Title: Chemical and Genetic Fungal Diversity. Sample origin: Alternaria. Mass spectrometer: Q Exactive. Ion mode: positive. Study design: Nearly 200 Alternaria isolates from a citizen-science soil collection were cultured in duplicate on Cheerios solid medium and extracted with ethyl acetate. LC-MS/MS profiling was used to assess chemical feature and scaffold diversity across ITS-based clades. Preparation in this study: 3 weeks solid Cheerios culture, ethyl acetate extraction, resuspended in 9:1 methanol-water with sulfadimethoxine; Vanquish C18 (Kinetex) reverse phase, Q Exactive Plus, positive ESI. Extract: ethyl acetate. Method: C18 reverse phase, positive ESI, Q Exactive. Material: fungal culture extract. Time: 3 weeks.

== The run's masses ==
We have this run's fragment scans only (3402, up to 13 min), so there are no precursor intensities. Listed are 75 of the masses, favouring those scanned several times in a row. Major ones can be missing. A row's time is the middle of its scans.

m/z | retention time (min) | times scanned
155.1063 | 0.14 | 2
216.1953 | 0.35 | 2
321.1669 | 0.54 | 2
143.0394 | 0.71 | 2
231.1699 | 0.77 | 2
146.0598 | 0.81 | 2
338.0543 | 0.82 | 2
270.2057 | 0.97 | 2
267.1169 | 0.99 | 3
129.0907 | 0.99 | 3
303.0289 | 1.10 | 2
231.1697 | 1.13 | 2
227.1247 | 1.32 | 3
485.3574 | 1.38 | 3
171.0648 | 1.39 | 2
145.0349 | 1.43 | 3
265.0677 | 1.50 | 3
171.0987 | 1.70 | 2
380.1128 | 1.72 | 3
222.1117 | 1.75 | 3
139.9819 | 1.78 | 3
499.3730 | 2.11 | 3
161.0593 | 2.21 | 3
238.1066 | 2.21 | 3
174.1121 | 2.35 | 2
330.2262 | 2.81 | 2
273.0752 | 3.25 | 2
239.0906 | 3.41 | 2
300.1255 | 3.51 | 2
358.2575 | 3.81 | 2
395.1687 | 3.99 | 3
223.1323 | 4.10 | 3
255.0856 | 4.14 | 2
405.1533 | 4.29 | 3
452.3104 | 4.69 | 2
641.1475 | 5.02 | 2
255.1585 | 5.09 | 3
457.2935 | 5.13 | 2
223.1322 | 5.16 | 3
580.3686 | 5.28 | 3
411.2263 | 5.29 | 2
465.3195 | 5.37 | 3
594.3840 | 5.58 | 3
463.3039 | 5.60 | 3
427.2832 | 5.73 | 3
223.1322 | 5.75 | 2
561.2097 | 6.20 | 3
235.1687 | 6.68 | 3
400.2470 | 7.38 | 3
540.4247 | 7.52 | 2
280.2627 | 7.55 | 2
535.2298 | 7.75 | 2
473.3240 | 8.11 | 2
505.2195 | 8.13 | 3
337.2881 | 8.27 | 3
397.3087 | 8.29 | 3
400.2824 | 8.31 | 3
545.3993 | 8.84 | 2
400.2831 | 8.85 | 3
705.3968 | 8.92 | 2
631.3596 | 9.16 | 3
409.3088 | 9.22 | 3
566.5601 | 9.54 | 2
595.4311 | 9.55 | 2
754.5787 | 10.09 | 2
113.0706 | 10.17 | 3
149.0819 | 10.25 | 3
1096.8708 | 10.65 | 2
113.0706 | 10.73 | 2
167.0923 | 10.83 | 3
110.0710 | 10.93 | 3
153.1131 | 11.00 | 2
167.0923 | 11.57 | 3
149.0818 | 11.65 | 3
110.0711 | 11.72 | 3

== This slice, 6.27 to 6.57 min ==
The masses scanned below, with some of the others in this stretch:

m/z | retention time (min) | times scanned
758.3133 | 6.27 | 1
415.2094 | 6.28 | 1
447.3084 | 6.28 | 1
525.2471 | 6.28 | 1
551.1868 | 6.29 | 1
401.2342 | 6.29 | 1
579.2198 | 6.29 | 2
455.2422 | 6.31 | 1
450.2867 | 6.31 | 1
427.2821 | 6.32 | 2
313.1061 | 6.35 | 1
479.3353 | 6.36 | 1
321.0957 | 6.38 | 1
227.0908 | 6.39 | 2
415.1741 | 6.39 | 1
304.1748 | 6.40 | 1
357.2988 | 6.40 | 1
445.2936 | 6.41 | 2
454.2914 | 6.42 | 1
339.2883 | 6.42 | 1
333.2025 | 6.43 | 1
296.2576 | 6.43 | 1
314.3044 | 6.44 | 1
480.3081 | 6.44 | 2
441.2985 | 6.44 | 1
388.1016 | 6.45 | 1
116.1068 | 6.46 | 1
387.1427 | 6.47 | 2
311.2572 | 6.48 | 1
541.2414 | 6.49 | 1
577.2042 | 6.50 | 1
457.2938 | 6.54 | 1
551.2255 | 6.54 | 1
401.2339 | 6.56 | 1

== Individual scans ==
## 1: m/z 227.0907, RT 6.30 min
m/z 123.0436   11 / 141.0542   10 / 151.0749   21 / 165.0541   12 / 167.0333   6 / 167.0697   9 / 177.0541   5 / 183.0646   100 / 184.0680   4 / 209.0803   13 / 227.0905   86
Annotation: Ion C11H15O5+, likely [M+H]+ of C11H14O5; structure open. Confidence 0.99.
Chance of each structure for C11H14O5 [M+H]+: pyrenocine B, COc1cc(=O)oc(C)c1C(=O)CC(C)O: 0.21 | Isochlamydosporol, COc1cc(=O)oc2c1C(O)OC(C)C2C: 0.09 | not listed: 0.70
Assigned peaks: 227.0905: C11H15O5+ (precursor) | 209.0803: C11H13O4+ (H2O lost) | 183.0646: C9H11O4+ (C2H4O lost) | 177.0541: C10H9O3+ | 167.0697: C9H11O3+ (C2H4O2 lost) | 167.0333: C8H7O4+ (C3H8O lost) | 165.0541: C9H9O3+ (C2H6O2 lost) | 151.0749: C9H11O2+ (C2H4O3 lost) | 141.0542: C7H9O3+ (C4H6O2 lost) | 123.0436: C7H7O2+

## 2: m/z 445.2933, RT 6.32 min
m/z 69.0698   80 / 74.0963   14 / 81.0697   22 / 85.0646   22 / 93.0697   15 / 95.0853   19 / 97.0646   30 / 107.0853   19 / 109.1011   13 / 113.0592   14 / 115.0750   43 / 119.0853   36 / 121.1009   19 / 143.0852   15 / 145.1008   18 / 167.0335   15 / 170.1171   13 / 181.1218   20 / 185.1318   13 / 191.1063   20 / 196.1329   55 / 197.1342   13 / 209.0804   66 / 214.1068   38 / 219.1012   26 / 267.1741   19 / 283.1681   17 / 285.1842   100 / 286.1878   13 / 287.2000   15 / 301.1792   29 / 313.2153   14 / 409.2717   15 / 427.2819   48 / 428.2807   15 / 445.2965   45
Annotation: Ion formula C27H41O5+; adduct and structure open. Confidence 0.99.
Assigned peaks: 445.2965: C27H41O5+ (precursor) | 427.2819: C27H39O4+ (H2O lost) | 409.2717: C27H37O3+ (2 H2O lost) | 313.2153: C21H29O2+ | 301.1792: C19H25O3+ | 287.2000: C19H27O2+ | 285.1842: C19H25O2+ | 283.1681: C19H23O2+ | 267.1741: C19H23O+ | 219.1012: C13H15O3+ | 209.0804: C11H13O4+ | 191.1063: C12H15O2+ | 185.1318: C14H17+ | 181.1218: C11H17O2+ | 167.0335: C8H7O4+ | 145.1008: C11H13+ | 143.0852: C11H11+ | 121.1009: C9H13+ | 119.0853: C9H11+ | 115.0750: C6H11O2+ | 113.0592: C6H9O2+ | 109.1011: C8H13+ | 107.0853: C8H11+ | 97.0646: C6H9O+ | 95.0853: C7H11+ | 93.0697: C7H9+ | 85.0646: C5H9O+ | 81.0697: C6H9+ | 69.0698: C5H9+

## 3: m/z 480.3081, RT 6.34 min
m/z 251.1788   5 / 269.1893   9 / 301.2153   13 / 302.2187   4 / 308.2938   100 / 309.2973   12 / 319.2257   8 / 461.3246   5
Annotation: Tentative composition C23H47NO7P+. Confidence 0.58. Class: Glycerophospholipids.
Chance of each structure for C23H46NO7P [M+H]+: GP-NAE 18:1, CCCCCCCCC=CCCCCCCCC(=O)NCCOP(=O)(O)OCC(O)CO: 0.52 | not listed: 0.48
Assigned peaks: 319.2257: C20H31O3+ | 308.2938: C20H38NO+ | 301.2153: C20H29O2+ | 251.1788: C19H23+

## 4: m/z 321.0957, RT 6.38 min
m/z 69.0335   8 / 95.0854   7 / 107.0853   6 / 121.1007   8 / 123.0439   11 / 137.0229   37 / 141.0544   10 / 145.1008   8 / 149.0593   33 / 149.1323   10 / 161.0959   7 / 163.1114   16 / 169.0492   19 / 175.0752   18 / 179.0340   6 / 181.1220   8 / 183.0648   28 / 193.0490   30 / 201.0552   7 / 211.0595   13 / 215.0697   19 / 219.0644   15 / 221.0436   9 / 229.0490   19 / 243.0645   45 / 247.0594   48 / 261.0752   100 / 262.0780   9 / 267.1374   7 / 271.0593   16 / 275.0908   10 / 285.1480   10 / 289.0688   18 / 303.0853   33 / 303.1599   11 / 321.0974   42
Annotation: Ion formula C16H17O7+; adduct and structure open. Confidence 1.00. Class: Benzopyrans.
Assigned peaks: 321.0974: C16H17O7+ (precursor) | 303.0853: C16H15O6+ (H2O lost) | 289.0688: C15H13O6+ (CH4O lost) | 275.0908: C15H15O5+ (CH2O2 lost) | 271.0593: C15H11O5+ | 261.0752: C14H13O5+ (C2H4O2 lost) | 247.0594: C13H11O5+ (C3H6O2 lost) | 243.0645: C14H11O4+ (C2H6O3 lost) | 229.0490: C13H9O4+ (C3H8O3 lost) | 221.0436: C11H9O5+ | 219.0644: C12H11O4+ | 215.0697: C13H11O3+ | 211.0595: C10H11O5+ | 193.0490: C10H9O4+ | 183.0648: C9H11O4+ | 179.0340: C9H7O4+ | 175.0752: C11H11O2+ | 169.0492: C8H9O4+ | 161.0959: C11H13O+ | 149.0593: C9H9O2+ | 145.1008: C11H13+ | 141.0544: C7H9O3+ | 137.0229: C7H5O3+ | 123.0439: C7H7O2+ | 121.1007: C9H13+ | 107.0853: C8H11+ | 95.0854: C7H11+ | 69.0335: C4H5O+

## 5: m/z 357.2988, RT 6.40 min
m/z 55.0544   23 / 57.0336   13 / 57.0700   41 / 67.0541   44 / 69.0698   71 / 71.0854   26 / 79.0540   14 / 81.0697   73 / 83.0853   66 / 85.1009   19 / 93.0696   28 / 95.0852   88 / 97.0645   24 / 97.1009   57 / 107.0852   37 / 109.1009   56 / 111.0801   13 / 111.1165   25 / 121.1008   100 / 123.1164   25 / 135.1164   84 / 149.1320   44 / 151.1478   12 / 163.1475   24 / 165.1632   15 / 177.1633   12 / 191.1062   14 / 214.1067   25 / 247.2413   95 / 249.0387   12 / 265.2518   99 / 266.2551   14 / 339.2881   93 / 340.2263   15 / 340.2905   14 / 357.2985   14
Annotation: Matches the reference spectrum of MG 18:1: C21H40O4, ion [M+H]+. (monoacylglycerol).
Assigned peaks: 357.2985: C21H41O4+ (precursor) | 339.2881: C21H39O3+ (H2O lost) | 265.2518: C18H33O+ (C3H8O3 lost) | 247.2413: C18H31+ | 177.1633: C13H21+ | 165.1632: C12H21+ | 163.1475: C12H19+ | 151.1478: C11H19+ | 149.1320: C11H17+ | 135.1164: C10H15+ | 123.1164: C9H15+ | 121.1008: C9H13+ | 111.1165: C8H15+ | 111.0801: C7H11O+ | 109.1009: C8H13+ | 107.0852: C8H11+ | 97.1009: C7H13+ | 97.0645: C6H9O+ | 95.0852: C7H11+ | 93.0696: C7H9+ | 85.1009: C6H13+ | 83.0853: C6H11+ | 81.0697: C6H9+ | 79.0540: C6H7+ | 71.0854: C5H11+ | 69.0698: C5H9+ | 67.0541: C5H7+ | 57.0700: C4H9+ | 57.0336: C3H5O+ | 55.0544: C4H7+

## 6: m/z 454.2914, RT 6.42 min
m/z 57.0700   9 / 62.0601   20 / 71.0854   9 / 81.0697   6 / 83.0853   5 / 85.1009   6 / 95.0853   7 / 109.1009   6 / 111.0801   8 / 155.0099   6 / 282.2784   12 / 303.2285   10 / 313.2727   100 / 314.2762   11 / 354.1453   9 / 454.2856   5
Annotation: Level 3: LPE 16:0 | C21H44NO7P | [M+H]+.
Assigned peaks: 313.2727: C19H37O3+ | 282.2784: C18H36NO+ | 155.0099: C3H8O5P+ | 111.0801: C7H11O+ | 109.1009: C8H13+ | 95.0853: C7H11+ | 85.1009: C6H13+ | 83.0853: C6H11+ | 81.0697: C6H9+ | 71.0854: C5H11+ | 62.0601: C2H8NO+ | 57.0700: C4H9+

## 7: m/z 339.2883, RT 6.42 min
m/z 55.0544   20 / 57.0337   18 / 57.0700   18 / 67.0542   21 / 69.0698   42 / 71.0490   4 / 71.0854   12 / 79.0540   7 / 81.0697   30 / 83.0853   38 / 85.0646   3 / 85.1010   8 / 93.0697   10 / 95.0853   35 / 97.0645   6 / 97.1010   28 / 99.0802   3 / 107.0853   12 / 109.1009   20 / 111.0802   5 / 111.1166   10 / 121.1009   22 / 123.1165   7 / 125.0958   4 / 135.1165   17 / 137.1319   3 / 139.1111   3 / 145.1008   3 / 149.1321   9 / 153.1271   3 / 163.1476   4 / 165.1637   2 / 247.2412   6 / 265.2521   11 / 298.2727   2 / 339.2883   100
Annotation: Elutes with scan 5, and together they fit one molecule, C21H40O4, as [M+H]+ there and [M+H-H2O]+ here. The ion is then C21H39O3+.
Assigned peaks: 339.2883: C21H39O3+ (precursor) | 265.2521: C18H33O+ (C3H6O2 lost) | 247.2412: C18H31+ (C3H8O3 lost) | 165.1637: C12H21+ | 163.1476: C12H19+ | 153.1271: C10H17O+ | 149.1321: C11H17+ | 145.1008: C11H13+ | 139.1111: C9H15O+ | 137.1319: C10H17+ | 135.1165: C10H15+ | 125.0958: C8H13O+ | 123.1165: C9H15+ | 121.1009: C9H13+ | 111.1166: C8H15+ | 111.0802: C7H11O+ | 109.1009: C8H13+ | 107.0853: C8H11+ | 99.0802: C6H11O+ | 97.1010: C7H13+ | 97.0645: C6H9O+ | 95.0853: C7H11+ | 93.0697: C7H9+ | 85.1010: C6H13+ | 85.0646: C5H9O+ | 83.0853: C6H11+ | 81.0697: C6H9+ | 79.0540: C6H7+ | 71.0854: C5H11+ | 71.0490: C4H7O+ | 69.0698: C5H9+ | 67.0542: C5H7+ | 57.0700: C4H9+ | 57.0337: C3H5O+ | 55.0544: C4H7+

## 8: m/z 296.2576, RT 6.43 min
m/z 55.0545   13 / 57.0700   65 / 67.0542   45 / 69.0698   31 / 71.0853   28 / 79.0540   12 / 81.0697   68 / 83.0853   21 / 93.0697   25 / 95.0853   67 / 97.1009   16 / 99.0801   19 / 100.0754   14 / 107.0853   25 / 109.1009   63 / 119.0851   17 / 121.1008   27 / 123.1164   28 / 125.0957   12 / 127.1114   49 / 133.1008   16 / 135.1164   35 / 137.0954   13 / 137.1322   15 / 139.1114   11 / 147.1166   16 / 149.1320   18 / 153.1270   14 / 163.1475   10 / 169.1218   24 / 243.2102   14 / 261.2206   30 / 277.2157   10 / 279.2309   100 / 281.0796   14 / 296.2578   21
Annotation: Ion formula C18H34NO2+; adduct and structure open. Confidence 1.00.
Assigned peaks: 296.2578: C18H34NO2+ (precursor) | 279.2309: C18H31O2+ (NH3 lost) | 261.2206: C18H29O+ (H2O + NH3 lost) | 243.2102: C18H27+ (2 H2O + NH3 lost) | 169.1218: C10H17O2+ | 163.1475: C12H19+ | 153.1270: C10H17O+ | 149.1320: C11H17+ | 147.1166: C11H15+ | 139.1114: C9H15O+ | 137.1322: C10H17+ | 137.0954: C9H13O+ | 135.1164: C10H15+ | 133.1008: C10H13+ | 127.1114: C8H15O+ | 125.0957: C8H13O+ | 123.1164: C9H15+ | 121.1008: C9H13+ | 119.0851: C9H11+ | 109.1009: C8H13+ | 107.0853: C8H11+ | 100.0754: C5H10NO+ | 99.0801: C6H11O+ | 97.1009: C7H13+ | 95.0853: C7H11+ | 93.0697: C7H9+ | 83.0853: C6H11+ | 81.0697: C6H9+ | 79.0540: C6H7+ | 71.0853: C5H11+ | 69.0698: C5H9+ | 67.0542: C5H7+ | 57.0700: C4H9+ | 55.0545: C4H7+

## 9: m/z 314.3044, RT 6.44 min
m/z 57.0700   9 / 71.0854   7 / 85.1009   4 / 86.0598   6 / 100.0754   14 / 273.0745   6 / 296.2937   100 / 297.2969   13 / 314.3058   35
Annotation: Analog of SPB 18:0;O; mass difference +27.9949, +CO. Likely C19H39NO2, observed as [M+H]+. Treat the relationship as a lead only.
Assigned peaks: 314.3058: C19H40NO2+ (precursor) | 296.2937: C19H38NO+ (H2O lost) | 86.0598: C4H8NO+ | 85.1009: C6H13+ | 71.0854: C5H11+ | 57.0700: C4H9+

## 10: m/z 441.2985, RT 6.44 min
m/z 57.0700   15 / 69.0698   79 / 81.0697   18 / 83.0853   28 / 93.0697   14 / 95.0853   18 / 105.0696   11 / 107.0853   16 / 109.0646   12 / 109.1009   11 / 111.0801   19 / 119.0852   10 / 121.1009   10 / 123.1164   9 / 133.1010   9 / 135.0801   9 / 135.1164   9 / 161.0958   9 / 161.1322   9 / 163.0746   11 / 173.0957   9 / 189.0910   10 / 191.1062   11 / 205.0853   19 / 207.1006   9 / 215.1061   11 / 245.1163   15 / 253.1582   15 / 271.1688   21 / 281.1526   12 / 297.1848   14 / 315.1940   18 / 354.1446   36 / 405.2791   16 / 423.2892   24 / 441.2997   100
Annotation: Ion formula C28H41O4+; adduct and structure open. Confidence 1.00.
Assigned peaks: 441.2997: C28H41O4+ (precursor) | 423.2892: C28H39O3+ (H2O lost) | 405.2791: C28H37O2+ (2 H2O lost) | 315.1940: C20H27O3+ | 297.1848: C20H25O2+ | 281.1526: C19H21O2+ | 271.1688: C18H23O2+ | 253.1582: C18H21O+ | 245.1163: C15H17O3+ | 215.1061: C14H15O2+ | 207.1006: C12H15O3+ | 205.0853: C12H13O3+ | 191.1062: C12H15O2+ | 189.0910: C12H13O2+ | 173.0957: C12H13O+ | 163.0746: C10H11O2+ | 161.1322: C12H17+ | 161.0958: C11H13O+ | 135.1164: C10H15+ | 135.0801: C9H11O+ | 133.1010: C10H13+ | 123.1164: C9H15+ | 121.1009: C9H13+ | 119.0852: C9H11+ | 111.0801: C7H11O+ | 109.1009: C8H13+ | 109.0646: C7H9O+ | 107.0853: C8H11+ | 105.0696: C8H9+ | 95.0853: C7H11+ | 93.0697: C7H9+ | 83.0853: C6H11+ | 81.0697: C6H9+ | 69.0698: C5H9+ | 57.0700: C4H9+

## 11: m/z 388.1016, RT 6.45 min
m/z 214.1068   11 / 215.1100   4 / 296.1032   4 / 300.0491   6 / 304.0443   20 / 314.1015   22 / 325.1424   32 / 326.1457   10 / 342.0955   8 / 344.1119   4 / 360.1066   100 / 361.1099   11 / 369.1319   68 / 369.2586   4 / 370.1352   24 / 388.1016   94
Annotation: Precursor loses CO to 360.1066, C2H2O3 to 314.1015. No formula scored well. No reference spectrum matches.

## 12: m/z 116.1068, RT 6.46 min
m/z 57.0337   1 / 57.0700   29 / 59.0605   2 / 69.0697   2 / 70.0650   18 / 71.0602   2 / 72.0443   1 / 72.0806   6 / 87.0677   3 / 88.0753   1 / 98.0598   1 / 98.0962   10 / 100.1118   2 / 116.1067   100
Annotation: Ion formula C6H14NO+; adduct and structure open. Confidence 1.00.
Assigned peaks: 116.1067: C6H14NO+ (precursor) | 98.0962: C6H12N+ (H2O lost) | 88.0753: C4H10NO+ (C2H4 lost) | 72.0806: C4H10N+ (C2H4O lost) | 72.0443: C3H6NO+ (C3H8 lost) | 70.0650: C4H8N+ (C2H6O lost) | 69.0697: C5H9+ (CH5NO lost) | 57.0700: C4H9+ (C2H5NO lost) | 57.0337: C3H5O+ (C3H9N lost)

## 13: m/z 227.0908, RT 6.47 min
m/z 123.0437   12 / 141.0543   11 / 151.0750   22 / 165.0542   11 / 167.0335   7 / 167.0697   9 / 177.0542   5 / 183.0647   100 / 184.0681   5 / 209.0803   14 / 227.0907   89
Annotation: Ion C11H15O5+, likely [M+H]+ of C11H14O5; structure open. Confidence 0.99.
Chance of each structure for C11H14O5 [M+H]+: pyrenocine B, COc1cc(=O)oc(C)c1C(=O)CC(C)O: 0.21 | Isochlamydosporol, COc1cc(=O)oc2c1C(O)OC(C)C2C: 0.09 | not listed: 0.70
Assigned peaks: 227.0907: C11H15O5+ (precursor) | 209.0803: C11H13O4+ (H2O lost) | 183.0647: C9H11O4+ (C2H4O lost) | 177.0542: C10H9O3+ | 167.0697: C9H11O3+ (C2H4O2 lost) | 167.0335: C8H7O4+ (C3H8O lost) | 165.0542: C9H9O3+ (C2H6O2 lost) | 151.0750: C9H11O2+ (C2H4O3 lost) | 141.0543: C7H9O3+ (C4H6O2 lost) | 123.0437: C7H7O2+

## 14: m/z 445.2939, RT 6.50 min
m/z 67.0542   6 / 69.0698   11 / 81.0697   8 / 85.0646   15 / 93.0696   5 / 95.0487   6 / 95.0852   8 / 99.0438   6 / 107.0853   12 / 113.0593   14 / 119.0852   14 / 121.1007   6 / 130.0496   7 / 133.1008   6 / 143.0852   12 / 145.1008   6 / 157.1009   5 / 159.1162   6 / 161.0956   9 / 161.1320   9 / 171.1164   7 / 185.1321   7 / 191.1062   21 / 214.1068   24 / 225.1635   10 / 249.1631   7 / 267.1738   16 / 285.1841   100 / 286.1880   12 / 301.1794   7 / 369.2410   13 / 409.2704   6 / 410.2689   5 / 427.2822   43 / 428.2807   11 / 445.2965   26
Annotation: Ion formula C27H41O5+; adduct and structure open. Confidence 1.00. Class: Steroids and steroid derivatives.
Assigned peaks: 445.2965: C27H41O5+ (precursor) | 427.2822: C27H39O4+ (H2O lost) | 369.2410: C24H33O3+ (C3H8O2 lost) | 301.1794: C19H25O3+ | 285.1841: C19H25O2+ | 267.1738: C19H23O+ | 225.1635: C17H21+ | 191.1062: C12H15O2+ | 185.1321: C14H17+ | 171.1164: C13H15+ | 161.1320: C12H17+ | 161.0956: C11H13O+ | 159.1162: C12H15+ | 157.1009: C12H13+ | 145.1008: C11H13+ | 143.0852: C11H11+ | 133.1008: C10H13+ | 121.1007: C9H13+ | 119.0852: C9H11+ | 113.0593: C6H9O2+ | 107.0853: C8H11+ | 99.0438: C5H7O2+ | 95.0852: C7H11+ | 95.0487: C6H7O+ | 93.0696: C7H9+ | 85.0646: C5H9O+ | 81.0697: C6H9+ | 69.0698: C5H9+ | 67.0542: C5H7+

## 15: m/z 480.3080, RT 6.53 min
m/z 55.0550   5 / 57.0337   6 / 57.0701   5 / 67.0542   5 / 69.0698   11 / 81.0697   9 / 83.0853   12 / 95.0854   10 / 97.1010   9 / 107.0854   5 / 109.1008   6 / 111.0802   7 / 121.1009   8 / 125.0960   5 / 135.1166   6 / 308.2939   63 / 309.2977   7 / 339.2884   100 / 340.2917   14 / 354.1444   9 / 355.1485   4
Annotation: [M+H]+ of LPE 18:1, C23H46NO7P (rule-based lipid annotation).
Assigned peaks: 339.2884: C21H39O3+ | 308.2939: C20H38NO+ | 135.1166: C10H15+ | 125.0960: C8H13O+ | 121.1009: C9H13+ | 111.0802: C7H11O+ | 109.1008: C8H13+ | 107.0854: C8H11+ | 97.1010: C7H13+ | 95.0854: C7H11+ | 83.0853: C6H11+ | 81.0697: C6H9+ | 69.0698: C5H9+ | 67.0542: C5H7+ | 57.0701: C4H9+ | 57.0337: C3H5O+ | 55.0550: C4H7+

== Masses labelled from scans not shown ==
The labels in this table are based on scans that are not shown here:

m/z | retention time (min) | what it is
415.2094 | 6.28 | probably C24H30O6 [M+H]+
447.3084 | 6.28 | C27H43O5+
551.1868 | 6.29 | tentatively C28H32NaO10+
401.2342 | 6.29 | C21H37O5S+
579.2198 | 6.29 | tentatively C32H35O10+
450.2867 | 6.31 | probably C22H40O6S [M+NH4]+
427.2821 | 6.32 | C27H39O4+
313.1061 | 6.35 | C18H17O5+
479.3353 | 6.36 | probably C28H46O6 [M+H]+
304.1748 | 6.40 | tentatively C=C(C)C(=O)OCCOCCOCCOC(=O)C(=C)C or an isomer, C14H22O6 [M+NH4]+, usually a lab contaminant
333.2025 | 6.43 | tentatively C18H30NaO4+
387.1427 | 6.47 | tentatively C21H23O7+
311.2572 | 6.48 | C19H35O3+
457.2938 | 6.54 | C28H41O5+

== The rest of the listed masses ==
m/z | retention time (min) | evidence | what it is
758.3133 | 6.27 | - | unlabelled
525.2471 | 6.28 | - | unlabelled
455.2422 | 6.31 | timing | probably [M+Na]+ of the molecule that gives 450.2867 (C22H40O6S)
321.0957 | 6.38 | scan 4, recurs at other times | C16H17O7+ (perhaps background, or a peak's tail)
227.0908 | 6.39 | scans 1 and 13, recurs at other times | probably C11H14O5 [M+H]+ (perhaps background, or a peak's tail)
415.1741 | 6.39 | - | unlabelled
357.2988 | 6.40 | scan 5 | putatively MG 18:1, C21H40O4 [M+H]+
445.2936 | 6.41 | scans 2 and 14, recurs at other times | C27H41O5+ (perhaps background, or a peak's tail)
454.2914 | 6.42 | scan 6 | LPE 16:0, C21H44NO7P [M+H]+
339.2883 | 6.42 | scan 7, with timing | probably [M+H-H2O]+ of the molecule that gives 357.2988 (putatively MG 18:1)
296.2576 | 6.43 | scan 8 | C18H34NO2+
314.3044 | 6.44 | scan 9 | probably C19H39NO2 [M+H]+
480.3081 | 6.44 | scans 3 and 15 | LPE 18:1, C23H46NO7P [M+H]+
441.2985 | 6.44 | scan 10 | C28H41O4+
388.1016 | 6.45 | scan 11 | unlabelled
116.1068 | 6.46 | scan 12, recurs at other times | C6H14NO+ (perhaps background, or a peak's tail)
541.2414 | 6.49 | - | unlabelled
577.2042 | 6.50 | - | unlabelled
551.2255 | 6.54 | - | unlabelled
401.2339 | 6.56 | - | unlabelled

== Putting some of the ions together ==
- At 6.31 min, 2 masses probably come from one molecule, C22H40O6S: 450.2867 [M+NH4]+ and 455.2422 [M+Na]+.
- At 6.40 min, 2 masses probably come from one molecule, putatively MG 18:1 (C21H40O4): 357.2988 [M+H]+ and 339.2883 [M+H-H2O]+.